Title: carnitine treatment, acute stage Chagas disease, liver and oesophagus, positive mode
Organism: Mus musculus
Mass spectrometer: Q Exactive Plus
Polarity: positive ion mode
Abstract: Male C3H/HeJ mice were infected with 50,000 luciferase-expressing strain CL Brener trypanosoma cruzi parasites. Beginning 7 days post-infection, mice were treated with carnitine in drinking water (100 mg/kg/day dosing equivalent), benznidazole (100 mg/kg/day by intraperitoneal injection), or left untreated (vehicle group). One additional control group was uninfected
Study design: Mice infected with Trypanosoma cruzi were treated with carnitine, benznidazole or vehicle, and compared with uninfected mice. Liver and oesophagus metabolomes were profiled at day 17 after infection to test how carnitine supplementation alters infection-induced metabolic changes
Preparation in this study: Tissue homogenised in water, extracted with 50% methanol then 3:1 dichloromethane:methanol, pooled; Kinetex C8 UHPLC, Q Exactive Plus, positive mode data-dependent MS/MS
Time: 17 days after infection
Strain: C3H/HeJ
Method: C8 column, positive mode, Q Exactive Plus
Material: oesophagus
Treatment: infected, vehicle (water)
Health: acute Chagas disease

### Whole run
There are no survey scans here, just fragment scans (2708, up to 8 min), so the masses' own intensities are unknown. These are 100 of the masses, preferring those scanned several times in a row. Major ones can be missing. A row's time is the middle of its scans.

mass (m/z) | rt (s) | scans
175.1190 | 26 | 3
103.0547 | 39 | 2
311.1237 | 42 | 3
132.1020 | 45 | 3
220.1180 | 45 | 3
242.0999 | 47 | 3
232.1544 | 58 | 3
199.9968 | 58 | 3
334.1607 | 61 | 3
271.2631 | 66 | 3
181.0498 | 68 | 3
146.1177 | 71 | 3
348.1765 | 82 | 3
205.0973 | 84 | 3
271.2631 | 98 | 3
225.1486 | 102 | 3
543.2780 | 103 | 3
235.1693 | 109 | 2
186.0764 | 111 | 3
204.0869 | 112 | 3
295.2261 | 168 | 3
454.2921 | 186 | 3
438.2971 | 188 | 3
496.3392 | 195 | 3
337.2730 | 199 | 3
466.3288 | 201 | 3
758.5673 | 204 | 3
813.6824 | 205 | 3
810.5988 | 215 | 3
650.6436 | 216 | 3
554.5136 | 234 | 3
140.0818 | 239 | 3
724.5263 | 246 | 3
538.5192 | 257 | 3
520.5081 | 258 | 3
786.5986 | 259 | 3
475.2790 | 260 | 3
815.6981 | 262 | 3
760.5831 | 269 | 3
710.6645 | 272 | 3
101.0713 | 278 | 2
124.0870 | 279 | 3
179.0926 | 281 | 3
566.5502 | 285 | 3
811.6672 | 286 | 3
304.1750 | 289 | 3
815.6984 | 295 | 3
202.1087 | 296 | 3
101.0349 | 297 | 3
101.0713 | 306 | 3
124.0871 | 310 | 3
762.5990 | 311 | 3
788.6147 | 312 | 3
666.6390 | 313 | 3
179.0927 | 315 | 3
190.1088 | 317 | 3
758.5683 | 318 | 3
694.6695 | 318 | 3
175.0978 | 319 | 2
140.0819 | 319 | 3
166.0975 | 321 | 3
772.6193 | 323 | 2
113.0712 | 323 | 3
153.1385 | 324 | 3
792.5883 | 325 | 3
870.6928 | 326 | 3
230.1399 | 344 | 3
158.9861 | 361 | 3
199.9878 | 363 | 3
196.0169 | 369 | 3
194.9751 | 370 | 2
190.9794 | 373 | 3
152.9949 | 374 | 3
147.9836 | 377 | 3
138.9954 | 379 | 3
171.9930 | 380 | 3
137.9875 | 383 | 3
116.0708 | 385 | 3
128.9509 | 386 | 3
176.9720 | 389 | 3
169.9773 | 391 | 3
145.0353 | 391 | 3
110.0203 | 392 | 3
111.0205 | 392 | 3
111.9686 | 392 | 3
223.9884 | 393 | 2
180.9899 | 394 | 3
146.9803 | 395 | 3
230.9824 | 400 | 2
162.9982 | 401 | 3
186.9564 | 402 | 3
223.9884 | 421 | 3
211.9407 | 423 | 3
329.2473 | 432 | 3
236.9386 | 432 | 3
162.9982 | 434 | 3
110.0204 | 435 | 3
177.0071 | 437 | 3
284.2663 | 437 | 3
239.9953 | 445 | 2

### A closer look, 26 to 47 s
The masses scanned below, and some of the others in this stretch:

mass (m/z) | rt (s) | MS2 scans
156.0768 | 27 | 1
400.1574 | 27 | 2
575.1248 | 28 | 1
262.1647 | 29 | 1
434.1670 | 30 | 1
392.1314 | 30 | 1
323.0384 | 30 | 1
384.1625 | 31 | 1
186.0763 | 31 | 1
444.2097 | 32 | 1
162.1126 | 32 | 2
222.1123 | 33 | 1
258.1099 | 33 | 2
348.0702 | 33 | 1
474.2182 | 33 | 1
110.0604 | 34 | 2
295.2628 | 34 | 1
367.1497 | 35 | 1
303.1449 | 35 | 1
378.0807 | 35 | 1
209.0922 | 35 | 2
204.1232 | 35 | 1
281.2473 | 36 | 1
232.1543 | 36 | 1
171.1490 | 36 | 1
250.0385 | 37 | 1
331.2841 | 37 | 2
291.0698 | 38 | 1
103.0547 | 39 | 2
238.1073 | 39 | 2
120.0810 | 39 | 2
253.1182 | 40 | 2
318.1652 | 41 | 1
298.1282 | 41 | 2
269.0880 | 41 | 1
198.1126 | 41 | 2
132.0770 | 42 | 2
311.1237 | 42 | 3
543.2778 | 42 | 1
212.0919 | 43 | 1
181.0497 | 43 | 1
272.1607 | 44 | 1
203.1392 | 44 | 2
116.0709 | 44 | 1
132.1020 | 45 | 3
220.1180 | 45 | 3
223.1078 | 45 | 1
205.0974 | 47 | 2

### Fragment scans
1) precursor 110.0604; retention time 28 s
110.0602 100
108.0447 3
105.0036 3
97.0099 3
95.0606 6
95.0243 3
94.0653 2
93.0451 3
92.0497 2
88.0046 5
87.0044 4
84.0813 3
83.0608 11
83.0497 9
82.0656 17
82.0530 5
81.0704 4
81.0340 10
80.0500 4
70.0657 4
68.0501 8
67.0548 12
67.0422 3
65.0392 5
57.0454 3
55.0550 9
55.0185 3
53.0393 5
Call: Ion formula probably C6H8NO+.
Annotated peaks:
- 53.0393 = C4H5+ loss of C2H3NO
- 55.0185 = C3H3O+ loss of C3H5N
- 55.0550 = C4H7+ loss of C2HNO
- 65.0392 = C5H5+ loss of CH3NO
- 67.0548 = C5H7+ loss of HNCO
- 68.0501 = C4H6N+ loss of C2H2O
- 80.0500 = C5H6N+ loss of CH2O
- 81.0340 = C5H5O+ loss of CH3N
- 82.0656 = C5H8N+ loss of CO
- 83.0497 = C5H7O+ loss of HCN
- 92.0497 = C6H6N+ loss of H2O
- 110.0602 = precursor

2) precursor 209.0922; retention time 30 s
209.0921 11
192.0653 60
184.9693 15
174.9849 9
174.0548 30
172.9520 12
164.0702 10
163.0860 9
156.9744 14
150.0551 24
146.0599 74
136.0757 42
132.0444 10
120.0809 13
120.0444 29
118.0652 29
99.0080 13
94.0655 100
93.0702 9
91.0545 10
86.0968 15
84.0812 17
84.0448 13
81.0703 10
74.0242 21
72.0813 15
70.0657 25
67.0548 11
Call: Formula C10H12N2O3, ion [M+H]+. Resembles Kynurenine (Nc1ccccc1C(=O)CC(N)C(=O)O) but not peak for peak; possibly an isomer. (Organooxygen compounds).
Annotated peaks:
- 74.0242 = C2H4NO2+
- 94.0655 = C6H8N+
- 99.0080 = C4H3O3+
- 118.0652 = C8H8N+ loss of C2H5NO3
- 120.0444 = C7H6NO+ loss of C3H7NO2
- 132.0444 = C8H6NO+ loss of C2H7NO2
- 136.0757 = C8H10NO+ loss of C2H3NO2
- 146.0599 = C9H8NO+ loss of CH5NO2
- 150.0551 = C8H8NO2+ loss of C2H5NO
- 163.0860 = C9H11N2O+ loss of CH2O2
- 164.0702 = C9H10NO2+ loss of CH3NO
- 174.0548 = C10H8NO2+ loss of H2O + NH3
- 192.0653 = C10H10NO3+ loss of NH3
- 209.0921 = precursor

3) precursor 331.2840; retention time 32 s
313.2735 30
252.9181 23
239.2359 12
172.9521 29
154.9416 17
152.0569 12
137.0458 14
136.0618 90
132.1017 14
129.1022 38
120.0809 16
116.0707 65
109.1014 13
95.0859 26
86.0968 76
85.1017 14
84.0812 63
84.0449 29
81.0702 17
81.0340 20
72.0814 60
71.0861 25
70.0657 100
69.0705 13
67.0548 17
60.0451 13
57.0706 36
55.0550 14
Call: Neutral losses: H2O to 313.2735. By mass alone: 120.0809 C8H10N+, 116.0707 C5H10NO2+, 109.1014 C8H13+, 95.0859 C7H11+, 86.0968 C5H12N+, 85.1017 C6H13+, 84.0812 C5H10N+, 84.0449 C4H6NO+, 81.0702 C6H9+, 81.0340 C5H5O+, 72.0814 C4H10N+, 71.0861 C5H11+, 70.0657 C4H8N+, 69.0705 C5H9+, 67.0548 C5H7+, 60.0451 C2H6NO+, 57.0706 C4H9+, 55.0550 C4H7+. Possible markers: 120.0809 (phenylalanine immonium), 86.0968 (leucine or isoleucine immonium), 84.0812 (lysine or pipecolate immonium).

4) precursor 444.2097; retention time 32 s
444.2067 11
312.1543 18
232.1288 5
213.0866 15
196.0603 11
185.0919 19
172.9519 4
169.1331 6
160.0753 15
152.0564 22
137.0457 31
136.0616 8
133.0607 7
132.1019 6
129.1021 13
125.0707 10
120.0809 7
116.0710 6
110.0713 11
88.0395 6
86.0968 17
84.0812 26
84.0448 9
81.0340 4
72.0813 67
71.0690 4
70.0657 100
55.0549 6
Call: C18H30N5O8+; most likely C18H29N5O8 as [M+H]+. No structure assigned. Class: Polypeptides.
Annotated peaks:
- 55.0549 = C4H7+
- 70.0657 = C4H8N+
- 72.0813 = C4H10N+
- 81.0340 = C5H5O+
- 84.0448 = C4H6NO+
- 84.0812 = C5H10N+
- 86.0968 = C5H12N+
- 88.0395 = C3H6NO2+
- 110.0713 = C5H8N3+
- 116.0710 = C5H10NO2+
- 120.0809 = C8H10N+
- 125.0707 = C6H9N2O+
- 129.1021 = C6H13N2O+
- 132.1019 = C6H14NO2+
- 133.0607 = C4H9N2O3+
- 160.0753 = C10H10NO+
- 169.1331 = C9H17N2O+
- 185.0919 = C8H13N2O3+
- 196.0603 = C9H10NO4+
- 213.0866 = C9H13N2O4+
- 232.1288 = C9H18N3O4+
- 444.2067 = precursor
Possible structures for C18H29N5O8 [M+H]+ (probability):
- CC(C)C(NC(=O)C1CCCN1C(=O)C(N)CC(=O)O)C(=O)NC(CC(N)=O)C(=O)O (in silico): 18%
- not listed: 82%

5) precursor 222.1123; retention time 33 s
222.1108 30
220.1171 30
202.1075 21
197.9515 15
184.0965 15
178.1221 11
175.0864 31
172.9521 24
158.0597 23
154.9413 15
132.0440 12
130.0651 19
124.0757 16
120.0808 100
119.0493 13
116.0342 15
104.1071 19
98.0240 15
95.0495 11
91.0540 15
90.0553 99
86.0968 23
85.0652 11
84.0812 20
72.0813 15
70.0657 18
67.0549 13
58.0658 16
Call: Ion formula probably C12H16NO3+. This scan alone may not settle the call.
Annotated peaks:
- 58.0658 = C3H8N+
- 67.0549 = C5H7+
- 70.0657 = C4H8N+
- 72.0813 = C4H10N+
- 84.0812 = C5H10N+
- 85.0652 = C5H9O+
- 86.0968 = C5H12N+
- 90.0553 = C3H8NO2+
- 91.0540 = C7H7+
- 95.0495 = C6H7O+
- 98.0240 = C4H4NO2+
- 116.0342 = C4H6NO3+
- 119.0493 = C8H7O+
- 120.0808 = C8H10N+
- 124.0757 = C7H10NO+ loss of C5H6O2
- 130.0651 = C9H8N+ loss of C3H8O3
- 132.0440 = C8H6NO+ loss of C4H10O2
- 158.0597 = C10H8NO+
- 178.1221 = C11H16NO+ loss of CO2
- 184.0965 = C9H14NO3+ loss of C3H2
- 222.1108 = precursor

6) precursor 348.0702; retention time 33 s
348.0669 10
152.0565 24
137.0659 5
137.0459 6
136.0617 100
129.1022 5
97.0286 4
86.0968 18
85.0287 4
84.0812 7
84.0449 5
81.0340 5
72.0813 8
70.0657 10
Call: Ion formula probably C10H15N5O7P+. Class: Purine nucleotides.
Annotated peaks:
- 70.0657 = C4H8N+
- 72.0813 = C4H10N+
- 81.0340 = C5H5O+
- 84.0449 = C4H6NO+
- 84.0812 = C5H10N+
- 85.0287 = C4H5O2+
- 86.0968 = C5H12N+
- 97.0286 = C5H5O2+
- 129.1022 = C6H13N2O+
- 137.0459 = C5H5N4O+
Possible structures for C10H14N5O7P [M+H]+ (probability):
- 2'-Adenylic acid, Nc1ncnc2c1ncn2C1OC(CO)C(O)C1OP(=O)(O)O: 13%
- 3'-AMP, Nc1ncnc2c1ncn2C1OC(CO)C(OP(=O)(O)O)C1O: 10%
- Nc1ncnc2c1ncn2C1OC(CO)C2OP(O)(O)(O)OC21: 3%
- adenosine 5'-monophosphate, Nc1ncnc2c1ncn2C1OC(COP(=O)(O)O)C(O)C1O: 3%
- not listed: 71%

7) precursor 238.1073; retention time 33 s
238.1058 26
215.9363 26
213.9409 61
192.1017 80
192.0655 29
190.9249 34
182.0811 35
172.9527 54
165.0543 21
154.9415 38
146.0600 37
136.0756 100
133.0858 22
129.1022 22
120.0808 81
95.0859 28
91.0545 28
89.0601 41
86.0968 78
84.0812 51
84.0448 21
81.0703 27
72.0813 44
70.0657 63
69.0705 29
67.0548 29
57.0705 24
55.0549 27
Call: C12H16NO4+; most likely C12H15NO4 as [M+H]+. No structure assigned. Class: Carboxylic acids and derivatives.
Annotated peaks:
- 55.0549 = C4H7+
- 57.0705 = C4H9+
- 67.0548 = C5H7+
- 69.0705 = C5H9+
- 70.0657 = C4H8N+
- 72.0813 = C4H10N+
- 81.0703 = C6H9+
- 84.0448 = C4H6NO+
- 84.0812 = C5H10N+
- 86.0968 = C5H12N+
- 89.0601 = C4H9O2+
- 91.0545 = C7H7+
- 95.0859 = C7H11+
- 120.0808 = C8H10N+
- 133.0858 = C6H13O3+
- 136.0756 = C8H10NO+
- 146.0600 = C9H8NO+ loss of C3H8O3
- 165.0543 = C9H9O3+ loss of C3H7NO
- 182.0811 = C9H12NO3+ loss of C3H4O
- 192.0655 = C10H10NO3+ loss of C2H6O
- 192.1017 = C11H14NO2+ loss of CH2O2
- 238.1058 = precursor
Possible structures for C12H15NO4 [M+H]+ (probability):
- 3-(4-hydroxyphenyl)-2-(propanoylamino)propanoic acid, CCC(=O)NC(Cc1ccc(O)cc1)C(=O)O: 18%
- not listed: 82%

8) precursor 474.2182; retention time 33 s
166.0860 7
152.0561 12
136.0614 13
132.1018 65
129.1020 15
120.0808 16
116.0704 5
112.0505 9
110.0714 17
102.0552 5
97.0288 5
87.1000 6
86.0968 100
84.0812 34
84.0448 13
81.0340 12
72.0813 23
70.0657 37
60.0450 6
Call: Ion formula probably C18H36NO13+. This ion alone may not settle the call.
Annotated peaks:
- 60.0450 = C2H6NO+
- 70.0657 = C4H8N+
- 72.0813 = C4H10N+
- 81.0340 = C5H5O+
- 84.0448 = C4H6NO+
- 84.0812 = C5H10N+
- 86.0968 = C5H12N+
- 97.0288 = C5H5O2+
- 102.0552 = C4H8NO2+
- 116.0704 = C5H10NO2+
- 120.0808 = C8H10N+
- 132.1018 = C6H14NO2+
- 136.0614 = C4H10NO4+
- 152.0561 = C4H10NO5+
- 166.0860 = C9H12NO2+

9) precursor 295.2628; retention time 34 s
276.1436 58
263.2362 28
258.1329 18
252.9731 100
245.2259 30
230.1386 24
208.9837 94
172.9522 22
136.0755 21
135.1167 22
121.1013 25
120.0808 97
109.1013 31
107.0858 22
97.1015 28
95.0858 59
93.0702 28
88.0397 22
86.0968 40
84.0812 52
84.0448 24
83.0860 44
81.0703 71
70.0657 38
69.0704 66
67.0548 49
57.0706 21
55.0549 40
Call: By mass alone: 135.1167 C10H15+, 121.1013 C9H13+, 109.1013 C8H13+, 107.0858 C8H11+, 97.1015 C7H13+, 95.0858 C7H11+, 93.0702 C7H9+, 88.0397 C3H6NO2+, 86.0968 C5H12N+, 84.0812 C5H10N+, 84.0448 C4H6NO+, 83.0860 C6H11+, 81.0703 C6H9+, 70.0657 C4H8N+, 69.0704 C5H9+, 67.0548 C5H7+, 57.0706 C4H9+, 55.0549 C4H7+. Possible markers: 86.0968 (leucine or isoleucine immonium), 84.0812 (lysine or pipecolate immonium), 84.0448 (glutamate or glutamine fragment).

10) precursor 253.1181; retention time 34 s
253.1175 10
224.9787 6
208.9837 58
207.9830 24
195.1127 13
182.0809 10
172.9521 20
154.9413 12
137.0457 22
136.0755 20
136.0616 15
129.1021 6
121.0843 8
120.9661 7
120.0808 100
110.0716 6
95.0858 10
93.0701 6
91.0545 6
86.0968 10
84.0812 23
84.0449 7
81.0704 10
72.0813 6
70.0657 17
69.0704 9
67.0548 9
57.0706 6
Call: Ion formula probably C12H17N2O4+.
Annotated peaks:
- 57.0706 = C4H9+
- 67.0548 = C5H7+
- 69.0704 = C5H9+
- 70.0657 = C4H8N+
- 72.0813 = C4H10N+
- 81.0704 = C6H9+
- 84.0449 = C4H6NO+
- 84.0812 = C5H10N+
- 86.0968 = C5H12N+
- 91.0545 = C7H7+
- 93.0701 = C7H9+
- 95.0858 = C7H11+
- 120.0808 = C8H10N+
- 129.1021 = C6H13N2O+
- 136.0616 = C4H10NO4+
- 136.0755 = C8H10NO+
- 182.0809 = C9H12NO3+ loss of C3H5NO
- 195.1127 = C10H15N2O2+ loss of C2H2O2
- 253.1175 = precursor

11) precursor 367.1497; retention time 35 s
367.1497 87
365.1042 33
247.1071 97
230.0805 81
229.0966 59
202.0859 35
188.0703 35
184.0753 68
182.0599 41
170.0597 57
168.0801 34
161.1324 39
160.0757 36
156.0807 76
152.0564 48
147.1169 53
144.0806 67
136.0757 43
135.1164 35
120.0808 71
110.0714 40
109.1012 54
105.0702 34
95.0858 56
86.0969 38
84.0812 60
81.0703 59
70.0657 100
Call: By mass alone: 161.1324 C12H17+, 156.0807 C11H10N+, 147.1169 C11H15+, 144.0806 C10H10N+, 135.1164 C10H15+, 120.0808 C8H10N+, 110.0714 C5H8N3+, 109.1012 C8H13+, 105.0702 C8H9+, 95.0858 C7H11+, 86.0969 C5H12N+, 84.0812 C5H10N+, 81.0703 C6H9+, 70.0657 C4H8N+. Possible markers: 120.0808 (phenylalanine immonium), 110.0714 (histidine immonium), 84.0812 (lysine or pipecolate immonium).

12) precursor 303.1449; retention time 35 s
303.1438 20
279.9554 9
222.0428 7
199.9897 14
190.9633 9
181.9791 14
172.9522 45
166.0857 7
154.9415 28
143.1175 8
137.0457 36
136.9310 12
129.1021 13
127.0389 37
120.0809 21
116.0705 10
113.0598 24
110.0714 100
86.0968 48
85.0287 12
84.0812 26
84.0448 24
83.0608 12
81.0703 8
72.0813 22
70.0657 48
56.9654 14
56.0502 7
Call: C15H19N4O3+; most likely C15H18N4O3 as [M+H]+. No structure assigned. Class: Carboxylic acids and derivatives.
Annotated peaks:
- 56.0502 = C3H6N+
- 70.0657 = C4H8N+
- 72.0813 = C4H10N+
- 81.0703 = C6H9+
- 83.0608 = C4H7N2+
- 84.0448 = C4H6NO+
- 84.0812 = C5H10N+
- 85.0287 = C4H5O2+
- 86.0968 = C5H12N+
- 110.0714 = C5H8N3+
- 113.0598 = C6H9O2+
- 116.0705 = C5H10NO2+
- 120.0809 = C8H10N+
- 127.0389 = C6H7O3+
- 129.1021 = C6H13N2O+
- 137.0457 = C5H5N4O+
- 143.1175 = C7H15N2O+
- 166.0857 = C9H12NO2+
- 303.1438 = precursor
Possible structures for C15H18N4O3 [M+H]+ (probability):
- Histidinyl-Phenylalanine, NC(Cc1cnc[nH]1)C(=O)NC(Cc1ccccc1)C(=O)O: 26%
- not listed: 74%

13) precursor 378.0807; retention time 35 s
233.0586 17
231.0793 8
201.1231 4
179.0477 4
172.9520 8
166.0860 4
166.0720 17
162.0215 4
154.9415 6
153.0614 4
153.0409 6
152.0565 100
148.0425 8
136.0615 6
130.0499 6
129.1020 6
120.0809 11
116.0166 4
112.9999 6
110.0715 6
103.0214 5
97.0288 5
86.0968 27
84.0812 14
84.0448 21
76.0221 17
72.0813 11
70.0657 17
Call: Ion formula probably C11H17N5O8P+.
Annotated peaks:
- 70.0657 = C4H8N+
- 72.0813 = C4H10N+
- 84.0448 = C4H6NO+
- 84.0812 = C5H10N+
- 86.0968 = C5H12N+
- 97.0288 = C5H5O2+
- 110.0715 = C5H8N3+
- 112.9999 = CH6O4P+
- 120.0809 = C8H10N+
- 129.1020 = C6H13N2O+
- 130.0499 = C5H8NO3+
- 153.0409 = C5H5N4O2+
- 201.1231 = C9H17N2O3+
Possible structures for C11H16N5O8P [M+H]+ (probability):
- COP(=O)(O)OCC1OC(n2cnc3c(=O)[nH]c(N)nc32)C(O)C1O: 8%
- COP(=O)(O)OC1C(CO)OC(n2cnc3c(=O)[nH]c(N)nc32)C1O: 4%
- not listed: 88%

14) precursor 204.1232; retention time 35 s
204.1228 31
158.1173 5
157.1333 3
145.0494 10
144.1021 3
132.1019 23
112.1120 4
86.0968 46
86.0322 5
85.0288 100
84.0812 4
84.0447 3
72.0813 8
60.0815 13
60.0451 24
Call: Composition C9H18NO4+; not identified further.
Annotated peaks:
- 60.0451 = C2H6NO+
- 60.0815 = C3H10N+
- 72.0813 = C4H10N+
- 84.0812 = C5H10N+
- 85.0288 = C4H5O2+
- 86.0968 = C5H12N+
- 132.1019 = C6H14NO2+ loss of C3H4O2
- 145.0494 = C6H9O4+ loss of C3H9N
- 158.1173 = C8H16NO2+ loss of CH2O2
- 204.1228 = precursor

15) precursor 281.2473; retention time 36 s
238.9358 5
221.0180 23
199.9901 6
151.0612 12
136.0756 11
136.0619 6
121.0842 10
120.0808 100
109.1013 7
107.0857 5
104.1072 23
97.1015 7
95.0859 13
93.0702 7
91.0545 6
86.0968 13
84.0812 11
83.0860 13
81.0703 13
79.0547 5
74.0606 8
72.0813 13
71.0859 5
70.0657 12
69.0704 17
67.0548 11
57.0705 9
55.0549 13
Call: By mass alone: 109.1013 C8H13+, 107.0857 C8H11+, 97.1015 C7H13+, 95.0859 C7H11+, 93.0702 C7H9+, 83.0860 C6H11+, 81.0703 C6H9+, 79.0547 C6H7+, 74.0606 C3H8NO+, 72.0813 C4H10N+, 71.0859 C5H11+, 70.0657 C4H8N+, 69.0704 C5H9+, 67.0548 C5H7+, 57.0705 C4H9+, 55.0549 C4H7+.

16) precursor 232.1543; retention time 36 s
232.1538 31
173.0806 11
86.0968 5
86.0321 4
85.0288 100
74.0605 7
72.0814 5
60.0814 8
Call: [M+H]+ of CAR 4:0, C11H21NO4; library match, given at the level the spectrum supports. Branching and the place of the chain on the backbone are not determined. Compound class: acylcarnitine.
Annotated peaks:
- 60.0814 = C3H10N+
- 85.0288 = C4H5O2+
- 173.0806 = C8H13O4+ loss of C3H9N
- 232.1538 = precursor

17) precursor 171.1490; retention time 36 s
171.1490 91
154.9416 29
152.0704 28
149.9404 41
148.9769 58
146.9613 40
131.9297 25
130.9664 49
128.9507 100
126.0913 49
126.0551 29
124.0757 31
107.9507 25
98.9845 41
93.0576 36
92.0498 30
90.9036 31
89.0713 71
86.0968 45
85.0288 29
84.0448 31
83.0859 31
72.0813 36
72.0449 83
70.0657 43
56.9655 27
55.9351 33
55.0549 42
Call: Ion formula probably C9H19N2O+.

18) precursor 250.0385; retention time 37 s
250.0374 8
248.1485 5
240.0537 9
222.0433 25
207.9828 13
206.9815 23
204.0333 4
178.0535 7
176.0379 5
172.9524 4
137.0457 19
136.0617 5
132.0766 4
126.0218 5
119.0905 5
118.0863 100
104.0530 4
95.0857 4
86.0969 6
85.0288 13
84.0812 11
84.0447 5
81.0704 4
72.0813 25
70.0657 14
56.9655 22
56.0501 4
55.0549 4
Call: Candidate ion formulas, none certain: C8H12NO6S+ 0.29. Neutral losses: CO to 222.0433. By mass alone: 85.0288 C4H5O2+, 84.0812 C5H10N+, 84.0447 C4H6NO+, 72.0813 C4H10N+, 70.0657 C4H8N+.

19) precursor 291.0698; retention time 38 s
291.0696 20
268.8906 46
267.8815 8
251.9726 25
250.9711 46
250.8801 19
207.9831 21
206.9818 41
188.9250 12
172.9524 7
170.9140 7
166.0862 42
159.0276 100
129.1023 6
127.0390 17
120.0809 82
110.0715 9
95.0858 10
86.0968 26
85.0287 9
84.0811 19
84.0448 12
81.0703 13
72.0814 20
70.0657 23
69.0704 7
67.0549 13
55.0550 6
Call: Tentatively Inosine, O=c1nc[nH]c2c1ncn2C1OC(CO)C(O)C1O or a related isomer (C10H12N4O5, [M+Na]+). This scan alone may not settle the call.
Annotated peaks:
- 55.0550 = C4H7+
- 67.0549 = C5H7+
- 69.0704 = C5H9+
- 70.0657 = C4H8N+
- 72.0814 = C4H10N+
- 81.0703 = C6H9+
- 84.0448 = C4H6NO+
- 84.0811 = C5H10N+
- 85.0287 = C4H5O2+
- 95.0858 = C7H11+
- 110.0715 = C5H8N3+
- 120.0809 = C8H10N+
- 127.0390 = C6H7O3+
- 159.0276 = C5H4N4NaO+
- 166.0862 = C9H12NO2+
- 291.0696 = precursor
Possible structures for C10H12N4O5 [M+Na]+ (probability):
- Inosine, O=c1nc[nH]c2c1ncn2C1OC(CO)C(O)C1O: 47%
- O=C1N=CN=C2C1C=NN2C1OC(CO)C(O)C1O: 3%
- not listed: 50%

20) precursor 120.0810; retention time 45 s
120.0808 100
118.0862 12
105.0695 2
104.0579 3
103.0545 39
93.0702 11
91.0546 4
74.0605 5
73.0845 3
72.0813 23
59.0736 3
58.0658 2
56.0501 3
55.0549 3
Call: Composition C8H10N+; not identified further.
Annotated peaks:
- 55.0549 = C4H7+ loss of C4H3N
- 56.0501 = C3H6N+ loss of C5H4
- 91.0546 = C7H7+ loss of CH3N
- 93.0702 = C7H9+ loss of HCN
- 103.0545 = C8H7+ loss of NH3
- 120.0808 = precursor

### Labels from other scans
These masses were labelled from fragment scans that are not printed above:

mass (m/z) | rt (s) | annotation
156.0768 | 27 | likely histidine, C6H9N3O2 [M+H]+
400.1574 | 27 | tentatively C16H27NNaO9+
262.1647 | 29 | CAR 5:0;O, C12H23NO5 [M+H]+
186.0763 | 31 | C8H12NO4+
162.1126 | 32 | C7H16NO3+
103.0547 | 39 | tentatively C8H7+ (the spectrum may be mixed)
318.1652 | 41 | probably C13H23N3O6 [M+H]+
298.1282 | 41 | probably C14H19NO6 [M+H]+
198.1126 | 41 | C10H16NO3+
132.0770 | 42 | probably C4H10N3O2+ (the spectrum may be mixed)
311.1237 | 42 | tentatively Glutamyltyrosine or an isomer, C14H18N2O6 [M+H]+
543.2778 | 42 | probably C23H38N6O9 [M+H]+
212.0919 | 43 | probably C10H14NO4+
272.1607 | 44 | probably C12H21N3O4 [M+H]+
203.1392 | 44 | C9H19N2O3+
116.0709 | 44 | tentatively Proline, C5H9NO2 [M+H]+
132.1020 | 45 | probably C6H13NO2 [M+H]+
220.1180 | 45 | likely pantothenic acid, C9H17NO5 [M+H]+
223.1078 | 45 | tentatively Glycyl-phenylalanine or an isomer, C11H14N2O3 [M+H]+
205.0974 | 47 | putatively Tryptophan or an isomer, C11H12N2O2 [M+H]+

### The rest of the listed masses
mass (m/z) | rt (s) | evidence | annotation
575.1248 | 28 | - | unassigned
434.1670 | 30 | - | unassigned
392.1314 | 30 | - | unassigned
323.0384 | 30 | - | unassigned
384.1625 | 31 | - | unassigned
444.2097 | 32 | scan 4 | probably C18H29N5O8 [M+H]+
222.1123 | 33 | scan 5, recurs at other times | tentatively C12H16NO3+ (perhaps background, or a peak's tail)
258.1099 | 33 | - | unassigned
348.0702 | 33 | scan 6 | tentatively C10H15N5O7P+
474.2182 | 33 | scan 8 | tentatively C18H36NO13+
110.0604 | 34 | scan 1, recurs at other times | tentatively C6H8NO+ (perhaps background, or a peak's tail)
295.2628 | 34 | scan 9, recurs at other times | unassigned (perhaps background, or a peak's tail)
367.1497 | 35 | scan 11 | unassigned
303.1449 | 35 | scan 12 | probably C15H18N4O3 [M+H]+
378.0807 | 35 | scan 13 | tentatively C11H17N5O8P+
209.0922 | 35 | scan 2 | tentatively Kynurenine or an isomer, C10H12N2O3 [M+H]+
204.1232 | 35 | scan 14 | C9H18NO4+
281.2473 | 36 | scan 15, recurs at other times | unassigned (perhaps background, or a peak's tail)
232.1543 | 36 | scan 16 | putatively CAR 4:0, C11H21NO4 [M+H]+
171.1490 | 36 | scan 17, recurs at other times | tentatively C9H19N2O+ (perhaps background, or a peak's tail)
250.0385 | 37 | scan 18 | unassigned
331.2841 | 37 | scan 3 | unassigned
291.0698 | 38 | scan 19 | tentatively Inosine or an isomer, C10H12N4O5 [M+Na]+
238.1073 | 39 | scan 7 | probably C12H15NO4 [M+H]+
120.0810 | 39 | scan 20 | C8H10N+
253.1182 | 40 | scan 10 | tentatively C12H17N2O4+
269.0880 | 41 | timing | probably [M+H]+ of the molecule that gives 291.0698 (tentatively Inosine or an isomer)
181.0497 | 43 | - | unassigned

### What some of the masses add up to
- At 38 s, 2 masses probably come from one molecule, tentatively Inosine or an isomer (C10H12N4O5): 291.0698 [M+Na]+ and 269.0880 [M+H]+.